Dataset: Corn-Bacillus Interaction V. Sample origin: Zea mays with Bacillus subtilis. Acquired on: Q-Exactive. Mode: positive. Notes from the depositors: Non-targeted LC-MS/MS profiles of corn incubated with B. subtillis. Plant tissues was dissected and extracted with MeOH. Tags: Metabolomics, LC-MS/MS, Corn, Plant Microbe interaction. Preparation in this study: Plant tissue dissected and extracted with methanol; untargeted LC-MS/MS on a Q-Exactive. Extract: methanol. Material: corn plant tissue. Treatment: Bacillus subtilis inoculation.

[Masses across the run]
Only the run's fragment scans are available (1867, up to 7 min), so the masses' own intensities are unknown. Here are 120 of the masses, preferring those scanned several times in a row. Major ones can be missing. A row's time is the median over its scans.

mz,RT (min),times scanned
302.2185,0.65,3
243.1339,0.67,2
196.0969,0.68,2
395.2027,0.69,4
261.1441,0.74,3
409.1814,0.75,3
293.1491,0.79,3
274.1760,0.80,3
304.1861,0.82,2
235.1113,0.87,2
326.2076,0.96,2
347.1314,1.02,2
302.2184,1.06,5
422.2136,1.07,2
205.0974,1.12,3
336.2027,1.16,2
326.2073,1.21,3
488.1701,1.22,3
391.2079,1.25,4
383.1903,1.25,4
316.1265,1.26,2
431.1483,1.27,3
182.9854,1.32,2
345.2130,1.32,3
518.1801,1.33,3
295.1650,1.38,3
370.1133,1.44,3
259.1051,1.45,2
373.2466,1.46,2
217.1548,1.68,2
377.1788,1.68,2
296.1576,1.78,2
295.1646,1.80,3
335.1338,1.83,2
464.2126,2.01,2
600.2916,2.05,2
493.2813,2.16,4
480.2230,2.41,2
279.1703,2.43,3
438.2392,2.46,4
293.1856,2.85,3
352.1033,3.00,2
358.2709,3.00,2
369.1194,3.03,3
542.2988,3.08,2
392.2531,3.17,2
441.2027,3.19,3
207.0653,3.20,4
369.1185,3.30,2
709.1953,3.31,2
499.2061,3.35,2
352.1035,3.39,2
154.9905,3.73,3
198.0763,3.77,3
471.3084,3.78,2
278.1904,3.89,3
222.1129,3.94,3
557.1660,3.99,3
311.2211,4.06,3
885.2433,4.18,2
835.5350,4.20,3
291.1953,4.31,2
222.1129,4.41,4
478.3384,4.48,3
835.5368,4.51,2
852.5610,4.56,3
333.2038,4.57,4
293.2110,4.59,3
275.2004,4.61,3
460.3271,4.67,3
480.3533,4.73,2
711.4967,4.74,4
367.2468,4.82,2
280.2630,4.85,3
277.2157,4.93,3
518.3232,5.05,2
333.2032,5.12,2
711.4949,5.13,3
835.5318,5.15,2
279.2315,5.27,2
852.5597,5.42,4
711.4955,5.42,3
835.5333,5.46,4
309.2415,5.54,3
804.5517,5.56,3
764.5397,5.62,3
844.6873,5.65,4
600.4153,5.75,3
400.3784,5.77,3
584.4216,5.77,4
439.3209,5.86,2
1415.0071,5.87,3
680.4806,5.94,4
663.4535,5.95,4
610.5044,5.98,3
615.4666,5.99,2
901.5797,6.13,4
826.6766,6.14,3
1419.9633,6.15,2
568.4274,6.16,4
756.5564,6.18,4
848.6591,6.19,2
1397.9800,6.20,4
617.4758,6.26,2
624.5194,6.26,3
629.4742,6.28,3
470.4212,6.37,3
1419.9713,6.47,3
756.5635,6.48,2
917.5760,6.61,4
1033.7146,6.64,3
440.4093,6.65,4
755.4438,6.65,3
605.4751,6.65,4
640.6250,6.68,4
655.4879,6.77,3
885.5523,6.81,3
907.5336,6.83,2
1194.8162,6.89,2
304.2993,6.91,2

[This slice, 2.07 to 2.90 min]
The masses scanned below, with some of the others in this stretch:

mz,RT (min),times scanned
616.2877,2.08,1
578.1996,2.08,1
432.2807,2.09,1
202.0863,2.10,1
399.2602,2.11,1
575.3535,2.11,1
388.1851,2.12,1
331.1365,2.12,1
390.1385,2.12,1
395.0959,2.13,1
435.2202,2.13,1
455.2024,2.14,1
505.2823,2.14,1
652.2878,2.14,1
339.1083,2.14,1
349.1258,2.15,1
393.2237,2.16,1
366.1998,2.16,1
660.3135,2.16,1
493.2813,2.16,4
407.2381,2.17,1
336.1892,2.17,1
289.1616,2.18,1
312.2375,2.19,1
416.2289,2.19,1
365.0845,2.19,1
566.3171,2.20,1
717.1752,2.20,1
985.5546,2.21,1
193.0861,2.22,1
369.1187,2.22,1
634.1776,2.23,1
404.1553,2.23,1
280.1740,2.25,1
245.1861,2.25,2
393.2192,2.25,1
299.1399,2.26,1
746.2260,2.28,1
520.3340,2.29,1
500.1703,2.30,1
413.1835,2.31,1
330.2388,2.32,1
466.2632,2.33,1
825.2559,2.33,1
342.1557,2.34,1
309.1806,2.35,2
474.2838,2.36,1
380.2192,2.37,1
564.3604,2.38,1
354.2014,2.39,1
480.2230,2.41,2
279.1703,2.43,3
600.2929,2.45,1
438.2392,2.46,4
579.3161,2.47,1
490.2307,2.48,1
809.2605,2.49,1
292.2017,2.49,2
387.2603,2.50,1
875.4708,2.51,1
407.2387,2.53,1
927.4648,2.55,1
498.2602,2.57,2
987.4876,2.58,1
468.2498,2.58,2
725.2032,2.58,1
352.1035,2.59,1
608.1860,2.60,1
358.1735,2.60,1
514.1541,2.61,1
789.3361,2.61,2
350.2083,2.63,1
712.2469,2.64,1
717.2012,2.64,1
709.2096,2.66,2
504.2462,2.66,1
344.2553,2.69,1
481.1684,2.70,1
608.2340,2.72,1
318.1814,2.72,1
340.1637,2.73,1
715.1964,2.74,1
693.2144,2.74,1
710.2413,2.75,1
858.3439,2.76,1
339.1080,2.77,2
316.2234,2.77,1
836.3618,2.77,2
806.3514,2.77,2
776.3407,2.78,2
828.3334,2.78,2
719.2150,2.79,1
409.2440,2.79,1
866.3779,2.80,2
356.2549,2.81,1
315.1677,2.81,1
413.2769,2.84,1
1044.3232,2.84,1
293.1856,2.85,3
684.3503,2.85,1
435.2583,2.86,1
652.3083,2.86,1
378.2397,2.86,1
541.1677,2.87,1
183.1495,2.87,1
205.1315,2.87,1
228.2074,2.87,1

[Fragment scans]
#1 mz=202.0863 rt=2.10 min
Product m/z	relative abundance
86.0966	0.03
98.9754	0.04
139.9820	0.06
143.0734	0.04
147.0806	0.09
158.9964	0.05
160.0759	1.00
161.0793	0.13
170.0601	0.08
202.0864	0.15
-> Tentative composition C12H12NO2+. (p = 0.68).
Peaks: m/z 147.0806 C10H11O+ loss of C2HNO; m/z 160.0759 C10H10NO+ loss of C2H2O; m/z 170.0601 C11H8NO+ loss of CH4O; m/z 202.0864 C12H12NO2+ (precursor)
Ranked candidates for C12H13NO3 [M+H-H2O]+: methyl 3-hydroxy-3-(1H-indol-3-yl)propanoate, COC(=O)CC(O)c1c[nH]c2ccccc12, p=0.16; none of these, p=0.84

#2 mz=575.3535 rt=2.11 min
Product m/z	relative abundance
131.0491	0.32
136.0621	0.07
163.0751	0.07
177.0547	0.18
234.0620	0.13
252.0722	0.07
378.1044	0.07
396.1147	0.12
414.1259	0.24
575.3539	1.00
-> No confident match or formula.

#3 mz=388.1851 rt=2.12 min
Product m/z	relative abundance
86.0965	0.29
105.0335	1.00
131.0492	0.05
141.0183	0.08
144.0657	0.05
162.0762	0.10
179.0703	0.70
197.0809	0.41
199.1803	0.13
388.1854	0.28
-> Tentative composition C18H27N3NaO5+. This ion alone may not settle the call. (p = 0.64).
Peaks: m/z 86.0965 C5H12N+; m/z 105.0335 C7H5O+; m/z 131.0492 C9H7O+; m/z 141.0183 C6H5O4+; m/z 144.0657 C6H10NO3+; m/z 162.0762 C6H12NO4+; m/z 179.0703 C10H11O3+; m/z 197.0809 C10H13O4+ loss of C8H14N3NaO; m/z 199.1803 C11H23N2O+ loss of C7H4NNaO4; m/z 388.1854 C18H27N3NaO5+ (precursor)

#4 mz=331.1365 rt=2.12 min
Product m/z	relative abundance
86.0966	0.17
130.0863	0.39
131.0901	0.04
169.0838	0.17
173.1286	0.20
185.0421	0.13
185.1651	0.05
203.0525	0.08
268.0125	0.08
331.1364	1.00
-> Mass differences fit C6H10O5 to 169.0838. Fragments with one fitting formula: 173.1286 C8H17N2O2+, 130.0863 C6H12NO2+, 86.0966 C5H12N+. Possible markers: 86.0966 (leucine or isoleucine immonium).

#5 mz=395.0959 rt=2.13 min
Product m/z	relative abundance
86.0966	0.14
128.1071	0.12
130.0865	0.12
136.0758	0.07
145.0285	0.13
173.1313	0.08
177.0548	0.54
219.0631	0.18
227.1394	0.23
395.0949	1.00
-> Mass differences fit C6H8O6 to 219.0631. Fragments with one fitting formula: 136.0758 C8H10NO+, 130.0865 C6H12NO2+, 128.1071 C7H14NO+, 86.0966 C5H12N+. Possible markers: 86.0966 (leucine or isoleucine immonium). Formula candidates: C12H20N4O9P+, score 0.31.

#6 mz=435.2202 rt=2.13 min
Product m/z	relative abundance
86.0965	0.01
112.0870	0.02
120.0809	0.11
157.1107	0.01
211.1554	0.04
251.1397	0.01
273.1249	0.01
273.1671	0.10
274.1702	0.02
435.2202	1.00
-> Mass differences fit C6H10O5 to 273.1671. Fragments with one fitting formula: 120.0809 C8H10N+, 86.0965 C5H12N+. Possible markers: 120.0809 (phenylalanine immonium).

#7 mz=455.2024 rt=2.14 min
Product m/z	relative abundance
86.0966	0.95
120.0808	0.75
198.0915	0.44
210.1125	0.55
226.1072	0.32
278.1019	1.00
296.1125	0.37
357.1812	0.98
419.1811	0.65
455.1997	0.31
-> C21H31N2O9+; most likely C21H30N2O9 as [M+H]+. No structure assigned. (p = 0.88).
Peaks: m/z 86.0966 C5H12N+; m/z 120.0808 C8H10N+; m/z 198.0915 C13H12NO+; m/z 210.1125 C11H16NO3+; m/z 226.1072 C11H16NO4+; m/z 278.1019 C14H16NO5+ loss of C7H15NO4; m/z 296.1125 C14H18NO6+ loss of C7H13NO3; m/z 357.1812 C20H25N2O4+; m/z 419.1811 C21H27N2O7+ loss of 2 H2O; m/z 455.1997 C21H31N2O9+ (precursor)

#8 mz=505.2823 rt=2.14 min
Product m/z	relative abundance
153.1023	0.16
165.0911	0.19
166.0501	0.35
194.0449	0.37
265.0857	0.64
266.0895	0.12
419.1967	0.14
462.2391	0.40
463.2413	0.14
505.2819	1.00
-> Tentative composition C29H37N4O4+. (p = 0.59).
Peaks: m/z 153.1023 C8H13N2O+; m/z 165.0911 C10H13O2+; m/z 166.0501 C8H8NO3+; m/z 194.0449 C9H8NO4+; m/z 265.0857 C17H13O3+; m/z 419.1967 C25H27N2O4+ loss of C4H10N2; m/z 462.2391 C27H32N3O4+ loss of C2H5N; m/z 505.2819 C29H37N4O4+ (precursor)

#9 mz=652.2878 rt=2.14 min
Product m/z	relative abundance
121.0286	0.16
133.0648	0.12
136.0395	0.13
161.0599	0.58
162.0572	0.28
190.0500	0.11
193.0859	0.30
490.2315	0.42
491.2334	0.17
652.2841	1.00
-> C32H43N3NaO10+; most likely C32H43N3O10 as [M+Na]+. No structure assigned. This ion alone may not settle the call. (p = 0.85).
Peaks: m/z 121.0286 C7H5O2+; m/z 133.0648 C9H9O+; m/z 136.0395 C7H6NO2+; m/z 161.0599 C10H9O2+; m/z 190.0500 C10H8NO3+; m/z 193.0859 C11H13O3+; m/z 490.2315 C26H33N3NaO5+ loss of C6H10O5; m/z 652.2841 C32H43N3NaO10+ (precursor)

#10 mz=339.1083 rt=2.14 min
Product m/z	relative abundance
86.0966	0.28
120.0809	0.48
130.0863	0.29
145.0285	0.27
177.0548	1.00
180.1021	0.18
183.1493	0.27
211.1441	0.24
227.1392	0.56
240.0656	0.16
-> Mass differences fit C6H10O5 to 177.0548. Fragments with one fitting formula: 130.0863 C6H12NO2+, 120.0809 C8H10N+, 86.0966 C5H12N+. Possible markers: 120.0809 (phenylalanine immonium), 86.0966 (leucine or isoleucine immonium).

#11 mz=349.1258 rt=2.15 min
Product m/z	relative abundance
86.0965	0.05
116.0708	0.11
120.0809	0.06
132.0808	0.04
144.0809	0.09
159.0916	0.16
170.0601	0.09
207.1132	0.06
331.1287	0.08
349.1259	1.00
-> Fragments with one fitting formula: 159.0916 C10H11N2+, 144.0809 C10H10N+, 132.0808 C9H10N+, 120.0809 C8H10N+, 116.0708 C5H10NO2+, 86.0965 C5H12N+. Possible markers: 159.0916 (tryptophan immonium), 120.0809 (phenylalanine immonium), 86.0965 (leucine or isoleucine immonium). Formula candidates: C14H17N6O5+, score 0.24.

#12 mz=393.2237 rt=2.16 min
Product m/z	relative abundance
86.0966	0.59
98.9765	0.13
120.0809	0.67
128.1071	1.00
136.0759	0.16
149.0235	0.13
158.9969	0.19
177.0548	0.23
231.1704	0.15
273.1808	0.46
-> C17H33N2O8+; most likely C17H32N2O8 as [M+H]+. No structure assigned. This scan alone may not settle the call. (p = 0.78).
Peaks: m/z 86.0966 C5H12N+; m/z 120.0809 C8H10N+; m/z 128.1071 C7H14NO+; m/z 136.0759 C8H10NO+; m/z 149.0235 C8H5O3+; m/z 177.0548 C10H9O3+; m/z 231.1704 C11H23N2O3+ loss of C6H10O5; m/z 273.1808 C13H25N2O4+ loss of C4H8O4

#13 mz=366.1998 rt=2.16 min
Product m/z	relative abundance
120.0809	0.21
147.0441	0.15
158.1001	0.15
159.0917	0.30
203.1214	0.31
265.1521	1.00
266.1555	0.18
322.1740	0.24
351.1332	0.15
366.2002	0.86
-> C16H29N3NaO5+; most likely C16H29N3O5 as [M+Na]+. No structure assigned. This ion alone may not settle the call. (p = 0.88).
Peaks: m/z 120.0809 C8H10N+; m/z 147.0441 C9H7O2+; m/z 159.0917 C10H11N2+; m/z 265.1521 C12H22N2NaO3+ loss of C4H7NO2; m/z 322.1740 C14H25N3NaO4+ loss of C2H4O; m/z 366.2002 C16H29N3NaO5+ (precursor)

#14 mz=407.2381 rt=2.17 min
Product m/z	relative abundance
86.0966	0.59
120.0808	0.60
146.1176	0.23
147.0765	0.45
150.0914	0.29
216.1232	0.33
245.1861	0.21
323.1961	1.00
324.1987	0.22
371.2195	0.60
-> Mass differences fit C6H10O5 to 245.1861. Formula candidates: C18H35N2O8+, score 0.63. If right, neutral C18H34N2O8, [M+H]+. If C18H35N2O8+: fragments: 371.2195 C18H31N2O6+, 323.1961 C17H27N2O4+, 245.1861 C12H25N2O3+, 216.1232 C10H18NO4+, 150.0914 C9H12NO+, 147.0765 C5H11N2O3+, 146.1176 C7H16NO2+, 120.0808 C8H10N+, 86.0966 C5H12N+.

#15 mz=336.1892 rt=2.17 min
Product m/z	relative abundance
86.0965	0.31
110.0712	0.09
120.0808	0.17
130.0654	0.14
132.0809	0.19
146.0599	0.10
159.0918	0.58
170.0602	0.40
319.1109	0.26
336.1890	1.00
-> C15H27N3NaO4+; most likely C15H27N3O4 as [M+Na]+. No structure assigned. This ion alone may not settle the call. (p = 0.75).
Peaks: m/z 86.0965 C5H12N+; m/z 110.0712 C5H8N3+; m/z 120.0808 C8H10N+; m/z 130.0654 C9H8N+; m/z 132.0809 C9H10N+; m/z 146.0599 C9H8NO+; m/z 159.0918 C10H11N2+; m/z 170.0602 C11H8NO+; m/z 336.1890 C15H27N3NaO4+ (precursor)

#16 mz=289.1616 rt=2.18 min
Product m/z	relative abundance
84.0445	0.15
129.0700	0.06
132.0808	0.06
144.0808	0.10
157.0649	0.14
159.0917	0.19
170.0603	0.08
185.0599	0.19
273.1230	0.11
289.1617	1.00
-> Fragments with one fitting formula: 132.0808 C9H10N+, 129.0700 C10H9+, 84.0445 C4H6NO+. Possible markers: 84.0445 (glutamate or glutamine fragment).

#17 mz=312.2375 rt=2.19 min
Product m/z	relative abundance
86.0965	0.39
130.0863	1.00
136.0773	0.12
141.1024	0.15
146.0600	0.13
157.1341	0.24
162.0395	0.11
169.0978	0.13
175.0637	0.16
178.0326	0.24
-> Fragments with one fitting formula: 157.1341 C8H17N2O+, 86.0965 C5H12N+. Possible markers: 86.0965 (leucine or isoleucine immonium).

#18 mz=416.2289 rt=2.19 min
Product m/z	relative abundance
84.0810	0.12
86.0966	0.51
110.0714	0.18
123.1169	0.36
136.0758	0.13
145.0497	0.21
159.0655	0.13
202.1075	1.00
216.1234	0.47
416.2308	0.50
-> Fragments with one fitting formula: 136.0758 C8H10NO+, 123.1169 C9H15+, 86.0966 C5H12N+, 84.0810 C5H10N+. Possible markers: 86.0966 (leucine or isoleucine immonium).

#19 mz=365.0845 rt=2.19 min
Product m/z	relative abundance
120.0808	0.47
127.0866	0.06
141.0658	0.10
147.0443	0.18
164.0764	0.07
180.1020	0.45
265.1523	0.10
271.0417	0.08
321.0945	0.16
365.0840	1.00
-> Mass differences fit CO2 to 321.0945. Fragments with one fitting formula: 141.0658 C6H9N2O2+, 127.0866 C6H11N2O+, 120.0808 C8H10N+. Possible markers: 120.0808 (phenylalanine immonium).

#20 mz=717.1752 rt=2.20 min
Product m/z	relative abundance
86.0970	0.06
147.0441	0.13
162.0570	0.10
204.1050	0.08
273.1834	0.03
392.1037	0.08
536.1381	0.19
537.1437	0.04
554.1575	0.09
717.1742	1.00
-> Fragments with one fitting formula: 86.0970 C5H12N+. Possible markers: 86.0970 (leucine or isoleucine immonium).

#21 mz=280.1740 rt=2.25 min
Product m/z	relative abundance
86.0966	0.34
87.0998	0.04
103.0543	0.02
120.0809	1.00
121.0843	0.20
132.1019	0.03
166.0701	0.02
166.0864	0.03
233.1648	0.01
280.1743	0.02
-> C15H23N2O3+; most likely C15H22N2O3 as [M+H]+. No structure assigned. The selected precursor is its M+1 isotope peak. (p = 0.79)

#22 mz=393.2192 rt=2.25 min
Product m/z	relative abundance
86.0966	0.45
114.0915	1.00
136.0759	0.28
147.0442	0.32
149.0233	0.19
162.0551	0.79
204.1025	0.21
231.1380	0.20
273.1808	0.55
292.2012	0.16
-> Fragments with one fitting formula: 136.0759 C8H10NO+, 114.0915 C6H12NO+, 86.0966 C5H12N+. Possible markers: 136.0759 (tyrosine immonium), 86.0966 (leucine or isoleucine immonium).

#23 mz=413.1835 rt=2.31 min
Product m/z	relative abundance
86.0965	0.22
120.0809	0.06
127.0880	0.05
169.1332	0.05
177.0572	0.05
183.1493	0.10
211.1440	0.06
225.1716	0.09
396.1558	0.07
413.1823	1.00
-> Mass differences fit NH3 to 396.1558. Formula candidates: C19H30N2O6P+, score 0.77; C18H29N4O5S+, score 0.09. If C19H30N2O6P+: assigned ions: 396.1558 C19H27NO6P+, 211.1440 C11H19N2O2+, 183.1493 C10H19N2O+, 169.1332 C9H17N2O+, 120.0809 C8H10N+, 86.0965 C5H12N+.

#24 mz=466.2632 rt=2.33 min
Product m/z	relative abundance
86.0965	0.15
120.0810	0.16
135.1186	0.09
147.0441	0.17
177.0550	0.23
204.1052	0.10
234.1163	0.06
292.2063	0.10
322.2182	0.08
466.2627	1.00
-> Fragments with one fitting formula: 120.0810 C8H10N+, 86.0965 C5H12N+. Possible markers: 120.0810 (phenylalanine immonium), 86.0965 (leucine or isoleucine immonium).

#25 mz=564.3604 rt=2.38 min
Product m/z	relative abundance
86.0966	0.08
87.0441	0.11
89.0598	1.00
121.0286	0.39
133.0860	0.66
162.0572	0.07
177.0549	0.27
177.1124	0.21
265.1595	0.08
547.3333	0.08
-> [M+NH4]+ of C24H50O13, probably dodecaethylene glycol, OCCOCCOCCOCCOCCOCCOCCOCCOCCOCCOCCOCCO. (p = 0.90). Class: Organooxygen compounds.
Peaks: m/z 87.0441 C4H7O2+; m/z 89.0598 C4H9O2+ from *CCOCCO; m/z 121.0286 C7H5O2+; m/z 133.0860 C6H13O3+ from *CCOCCOCCO; m/z 177.0549 C10H9O3+; m/z 177.1124 C8H17O4+ from *CCOCCOCCOCCO; m/z 265.1595 C19H21O+; m/z 547.3333 C24H51O13+ loss of NH3
Ranked candidates for C24H50O13 [M+NH4]+: dodecaethylene glycol, OCCOCCOCCOCCOCCOCCOCCOCCOCCOCCOCCOCCO, p=0.90; none of these, p=0.10

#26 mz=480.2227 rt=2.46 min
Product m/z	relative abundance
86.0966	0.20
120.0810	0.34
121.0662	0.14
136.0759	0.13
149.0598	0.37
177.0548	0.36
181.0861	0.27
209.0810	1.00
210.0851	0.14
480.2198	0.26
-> Tentative composition C24H34NO9+. (p = 0.82).
Peaks: m/z 149.0598 C9H9O2+; m/z 177.0548 C10H9O3+; m/z 181.0861 C10H13O3+; m/z 209.0810 C11H13O4+; m/z 480.2198 C24H34NO9+ (precursor)

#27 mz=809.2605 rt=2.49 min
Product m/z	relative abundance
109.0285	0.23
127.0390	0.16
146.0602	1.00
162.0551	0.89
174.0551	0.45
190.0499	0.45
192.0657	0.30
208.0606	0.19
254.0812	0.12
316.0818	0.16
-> Fragments with one fitting formula: 127.0390 C6H7O3+, 109.0285 C6H5O2+.

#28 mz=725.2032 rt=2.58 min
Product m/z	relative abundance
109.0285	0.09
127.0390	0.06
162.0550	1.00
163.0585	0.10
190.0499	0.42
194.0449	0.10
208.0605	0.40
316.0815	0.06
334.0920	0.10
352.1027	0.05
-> Fragments with one fitting formula: 127.0390 C6H7O3+, 109.0285 C6H5O2+.

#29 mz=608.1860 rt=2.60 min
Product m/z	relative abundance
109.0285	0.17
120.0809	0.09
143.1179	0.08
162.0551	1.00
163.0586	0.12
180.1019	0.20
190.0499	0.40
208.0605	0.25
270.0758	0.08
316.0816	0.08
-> Fragments with one fitting formula: 143.1179 C7H15N2O+, 120.0809 C8H10N+, 109.0285 C6H5O2+.

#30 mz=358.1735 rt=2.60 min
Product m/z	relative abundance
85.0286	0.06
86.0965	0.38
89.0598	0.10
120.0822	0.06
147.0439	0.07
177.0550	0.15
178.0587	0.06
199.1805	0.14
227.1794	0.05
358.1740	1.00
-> Fragments with one fitting formula: 89.0598 C4H9O2+, 86.0965 C5H12N+, 85.0286 C4H5O2+. Possible markers: 89.0598 (polyethylene glycol unit), 86.0965 (leucine or isoleucine immonium).

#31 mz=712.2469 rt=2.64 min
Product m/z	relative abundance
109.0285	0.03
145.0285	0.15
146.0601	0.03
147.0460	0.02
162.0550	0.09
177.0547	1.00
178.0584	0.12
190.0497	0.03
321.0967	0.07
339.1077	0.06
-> [M+NH4]+ of C32H38O17; a weak lead is COc1cc(C=CC(=O)OCC2OC(CO)(OC3OC(CO)C(O)C(O)C3OC(=O)C=Cc3ccc(O)c(OC)c3)C(O)C2O)ccc1O or something close to it. (p = 0.52). Class: Cinnamic acids and derivatives.
Peaks: m/z 145.0285 C9H5O2+; m/z 162.0550 C9H8NO2+; m/z 177.0547 C10H9O3+; m/z 321.0967 C16H17O7+; m/z 339.1077 C16H19O8+

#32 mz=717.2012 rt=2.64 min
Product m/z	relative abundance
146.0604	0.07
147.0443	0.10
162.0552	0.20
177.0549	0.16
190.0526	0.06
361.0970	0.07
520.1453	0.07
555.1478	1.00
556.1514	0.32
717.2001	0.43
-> Comes out with scan 31, and the two masses fit one molecule, C32H38O17, as [M+NH4]+ there and [M+Na]+ here. [M+Na]+ of C32H38O17; a weak lead is COc1cc(C=CC(=O)OCC2OC(CO)(OC3OC(CO)C(O)C(O)C3OC(=O)C=Cc3ccc(O)c(OC)c3)C(O)C2O)ccc1O or something close to it. (p = 0.52). Class: Cinnamic acids and derivatives. This ion alone may not settle the call.
Peaks: m/z 147.0443 C9H7O2+; m/z 177.0549 C10H9O3+; m/z 555.1478 C26H28NaO12+ loss of C6H10O5; m/z 717.2001 C32H38NaO17+ (precursor)

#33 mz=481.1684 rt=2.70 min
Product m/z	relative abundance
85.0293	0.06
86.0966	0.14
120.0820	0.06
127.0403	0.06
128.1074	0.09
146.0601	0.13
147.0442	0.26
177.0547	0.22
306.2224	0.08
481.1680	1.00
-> Fragments with one fitting formula: 128.1074 C7H14NO+, 86.0966 C5H12N+, 85.0293 C4H5O2+. Possible markers: 86.0966 (leucine or isoleucine immonium).

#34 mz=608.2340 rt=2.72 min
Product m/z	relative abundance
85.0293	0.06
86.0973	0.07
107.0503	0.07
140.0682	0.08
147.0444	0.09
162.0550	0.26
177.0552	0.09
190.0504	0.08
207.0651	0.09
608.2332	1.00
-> Fragments with one fitting formula: 86.0973 C5H12N+. Possible markers: 86.0973 (leucine or isoleucine immonium).

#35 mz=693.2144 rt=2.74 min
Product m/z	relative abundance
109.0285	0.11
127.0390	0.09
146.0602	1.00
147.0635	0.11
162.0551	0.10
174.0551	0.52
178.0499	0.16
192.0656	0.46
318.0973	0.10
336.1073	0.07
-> Fragments with one fitting formula: 127.0390 C6H7O3+, 109.0285 C6H5O2+.

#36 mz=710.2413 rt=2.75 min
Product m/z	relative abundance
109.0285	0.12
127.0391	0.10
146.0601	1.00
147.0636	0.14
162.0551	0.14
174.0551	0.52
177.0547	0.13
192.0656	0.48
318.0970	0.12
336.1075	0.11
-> Fragments with one fitting formula: 127.0391 C6H7O3+, 109.0285 C6H5O2+.

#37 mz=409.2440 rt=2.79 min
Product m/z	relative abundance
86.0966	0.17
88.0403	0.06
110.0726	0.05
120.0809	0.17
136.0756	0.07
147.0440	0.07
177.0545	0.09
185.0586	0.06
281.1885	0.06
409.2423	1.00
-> Fragments with one fitting formula: 120.0809 C8H10N+, 86.0966 C5H12N+. Possible markers: 120.0809 (phenylalanine immonium), 86.0966 (leucine or isoleucine immonium).

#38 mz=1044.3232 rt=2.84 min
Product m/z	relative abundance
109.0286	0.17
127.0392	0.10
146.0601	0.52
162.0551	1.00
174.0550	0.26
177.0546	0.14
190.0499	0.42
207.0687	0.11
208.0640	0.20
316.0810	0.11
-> Fragments with one fitting formula: 127.0392 C6H7O3+, 109.0286 C6H5O2+.

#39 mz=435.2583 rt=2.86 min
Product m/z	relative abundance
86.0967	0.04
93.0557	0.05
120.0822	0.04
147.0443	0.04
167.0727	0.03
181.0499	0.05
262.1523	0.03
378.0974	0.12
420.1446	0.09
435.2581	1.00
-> Fragments with one fitting formula: 86.0967 C5H12N+. Possible markers: 86.0967 (leucine or isoleucine immonium).

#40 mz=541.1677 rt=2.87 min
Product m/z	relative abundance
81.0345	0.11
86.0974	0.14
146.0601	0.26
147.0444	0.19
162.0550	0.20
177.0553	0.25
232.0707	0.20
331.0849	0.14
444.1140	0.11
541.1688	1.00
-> No annotation.

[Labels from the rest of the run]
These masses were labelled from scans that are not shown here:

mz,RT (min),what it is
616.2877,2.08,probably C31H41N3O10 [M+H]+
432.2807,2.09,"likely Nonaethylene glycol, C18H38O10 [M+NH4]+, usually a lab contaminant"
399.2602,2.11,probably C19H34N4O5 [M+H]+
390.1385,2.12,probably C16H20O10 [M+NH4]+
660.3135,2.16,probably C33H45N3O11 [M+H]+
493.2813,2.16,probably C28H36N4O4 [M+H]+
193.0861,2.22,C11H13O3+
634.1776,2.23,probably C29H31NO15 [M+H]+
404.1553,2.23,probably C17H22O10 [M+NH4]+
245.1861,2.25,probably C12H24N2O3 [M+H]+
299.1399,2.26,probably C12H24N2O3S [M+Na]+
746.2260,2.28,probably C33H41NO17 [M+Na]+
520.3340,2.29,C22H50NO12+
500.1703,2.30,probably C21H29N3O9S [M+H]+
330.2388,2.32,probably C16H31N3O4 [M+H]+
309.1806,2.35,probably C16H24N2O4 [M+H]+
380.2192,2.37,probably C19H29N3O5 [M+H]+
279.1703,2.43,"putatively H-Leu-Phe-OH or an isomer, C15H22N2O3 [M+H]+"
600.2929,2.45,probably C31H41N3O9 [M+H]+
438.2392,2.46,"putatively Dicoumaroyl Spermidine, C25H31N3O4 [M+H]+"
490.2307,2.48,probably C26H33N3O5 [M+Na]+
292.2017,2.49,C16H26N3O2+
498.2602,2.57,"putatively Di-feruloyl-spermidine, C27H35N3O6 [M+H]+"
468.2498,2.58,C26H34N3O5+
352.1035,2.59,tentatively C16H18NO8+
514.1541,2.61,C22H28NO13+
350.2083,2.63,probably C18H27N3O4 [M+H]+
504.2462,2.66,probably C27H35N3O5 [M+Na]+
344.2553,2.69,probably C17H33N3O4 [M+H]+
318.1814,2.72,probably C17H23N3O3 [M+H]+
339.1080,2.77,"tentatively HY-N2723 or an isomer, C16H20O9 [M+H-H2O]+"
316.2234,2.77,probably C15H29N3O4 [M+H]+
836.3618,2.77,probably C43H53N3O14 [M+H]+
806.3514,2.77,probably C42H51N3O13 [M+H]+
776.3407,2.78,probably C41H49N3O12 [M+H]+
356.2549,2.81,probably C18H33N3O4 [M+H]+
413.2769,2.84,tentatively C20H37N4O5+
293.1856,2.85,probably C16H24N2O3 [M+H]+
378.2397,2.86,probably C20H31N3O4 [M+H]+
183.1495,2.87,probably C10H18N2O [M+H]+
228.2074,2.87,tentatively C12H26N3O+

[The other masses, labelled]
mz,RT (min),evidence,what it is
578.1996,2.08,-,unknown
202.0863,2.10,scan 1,tentatively C12H12NO2+
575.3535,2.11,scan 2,unknown
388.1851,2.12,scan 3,tentatively C18H27N3NaO5+
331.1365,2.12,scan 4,unknown
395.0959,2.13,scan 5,unknown
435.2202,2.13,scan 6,unknown
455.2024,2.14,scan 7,probably C21H30N2O9 [M+H]+
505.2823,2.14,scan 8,tentatively C29H37N4O4+
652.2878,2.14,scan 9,probably C32H43N3O10 [M+Na]+
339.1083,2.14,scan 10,unknown
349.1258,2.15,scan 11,unknown
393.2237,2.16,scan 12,probably C17H32N2O8 [M+H]+
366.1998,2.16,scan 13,probably C16H29N3O5 [M+Na]+
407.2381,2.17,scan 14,unknown
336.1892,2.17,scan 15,probably C15H27N3O4 [M+Na]+
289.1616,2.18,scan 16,unknown
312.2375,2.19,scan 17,unknown
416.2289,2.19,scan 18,unknown
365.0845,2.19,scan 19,unknown
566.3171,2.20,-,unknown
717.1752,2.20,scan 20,unknown
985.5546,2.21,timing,probably [2M+H]+ of the molecule that gives 493.2813 (C28H36N4O4)
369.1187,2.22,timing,probably [M+H-H2O]+ of the molecule that gives 404.1553 (C17H22O10)
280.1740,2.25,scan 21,perhaps an isotope peak of C15H23N2O3+
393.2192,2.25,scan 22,unknown
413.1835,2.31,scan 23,unknown
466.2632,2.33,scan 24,unknown
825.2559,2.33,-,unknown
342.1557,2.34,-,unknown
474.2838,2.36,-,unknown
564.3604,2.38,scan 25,"likely dodecaethylene glycol, C24H50O13 [M+NH4]+, usually a lab contaminant"
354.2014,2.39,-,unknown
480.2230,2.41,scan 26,tentatively C24H34NO9+
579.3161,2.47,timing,probably [2M+Na]+ of the molecule that gives 279.1703 (putatively H-Leu-Phe-OH or an isomer)
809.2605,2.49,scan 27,unknown
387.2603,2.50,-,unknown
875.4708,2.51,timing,probably [2M+H]+ of the molecule that gives 438.2392 (putatively Dicoumaroyl Spermidine)
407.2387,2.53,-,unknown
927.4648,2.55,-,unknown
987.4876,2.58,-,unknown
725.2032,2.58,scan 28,unknown
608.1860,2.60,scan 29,unknown
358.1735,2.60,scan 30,unknown
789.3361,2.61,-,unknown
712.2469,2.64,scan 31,"tentatively COc1cc(C=CC(=O)OCC2OC(CO)(OC3OC(CO)C(O)C(O)C3OC(=O)C=Cc3ccc(O)c(OC)c3)C(O)C2O)ccc1O or an isomer, C32H38O17 [M+NH4]+"
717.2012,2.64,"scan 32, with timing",probably [M+Na]+ of the molecule that gives 712.2469 (C32H38O17)
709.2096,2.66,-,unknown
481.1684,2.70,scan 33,unknown
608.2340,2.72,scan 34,unknown
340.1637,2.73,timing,probably [M+Na]+ of the molecule that gives 318.1814 (C17H23N3O3)
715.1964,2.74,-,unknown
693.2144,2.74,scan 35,unknown
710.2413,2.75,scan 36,unknown
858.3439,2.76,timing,probably [M+Na]+ of the molecule that gives 836.3618 (C43H53N3O14)
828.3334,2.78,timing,probably [M+Na]+ of the molecule that gives 806.3514 (C42H51N3O13)
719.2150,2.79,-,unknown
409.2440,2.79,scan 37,unknown
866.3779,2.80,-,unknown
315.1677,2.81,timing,probably [M+Na]+ of the molecule that gives 293.1856 (C16H24N2O3)
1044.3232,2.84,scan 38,unknown
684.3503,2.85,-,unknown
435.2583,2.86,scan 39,unknown
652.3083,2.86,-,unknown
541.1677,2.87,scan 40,unknown
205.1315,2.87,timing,probably [M+Na]+ of the molecule that gives 183.1495 (C10H18N2O)

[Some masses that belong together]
- At 2.16 min, 2 masses probably come from one molecule, C28H36N4O4: 493.2813 [M+H]+ and 985.5546 [2M+H]+.
- At 2.23 min, 2 masses probably come from one molecule, C17H22O10: 404.1553 [M+NH4]+ and 369.1187 [M+H-H2O]+.
- At 2.43 min, 2 masses probably come from one molecule, putatively H-Leu-Phe-OH or an isomer (C15H22N2O3): 279.1703 [M+H]+ and 579.3161 [2M+Na]+.
- At 2.46 min, 2 masses probably come from one molecule, putatively Dicoumaroyl Spermidine (C25H31N3O4): 438.2392 [M+H]+ and 875.4708 [2M+H]+.
- At 2.64 min, 2 masses probably come from one molecule, tentatively COc1cc(C=CC(=O)OCC2OC(CO)(OC3OC(CO)C(O)C(O)C3OC(=O)C=Cc3ccc(O)c(OC)c3)C(O)C2O)ccc1O or an isomer (C32H38O17): 712.2469 [M+NH4]+ and 717.2012 [M+Na]+.
- At 2.72 min, 2 masses probably come from one molecule, C17H23N3O3: 318.1814 [M+H]+ and 340.1637 [M+Na]+.
- At 2.77 min, 2 masses probably come from one molecule, C43H53N3O14: 836.3618 [M+H]+ and 858.3439 [M+Na]+.
- At 2.77 min, 2 masses probably come from one molecule, C42H51N3O13: 806.3514 [M+H]+ and 828.3334 [M+Na]+.
- At 2.85 min, 2 masses probably come from one molecule, C16H24N2O3: 293.1856 [M+H]+ and 315.1677 [M+Na]+.
- At 2.87 min, 2 masses probably come from one molecule, C10H18N2O: 183.1495 [M+H]+ and 205.1315 [M+Na]+.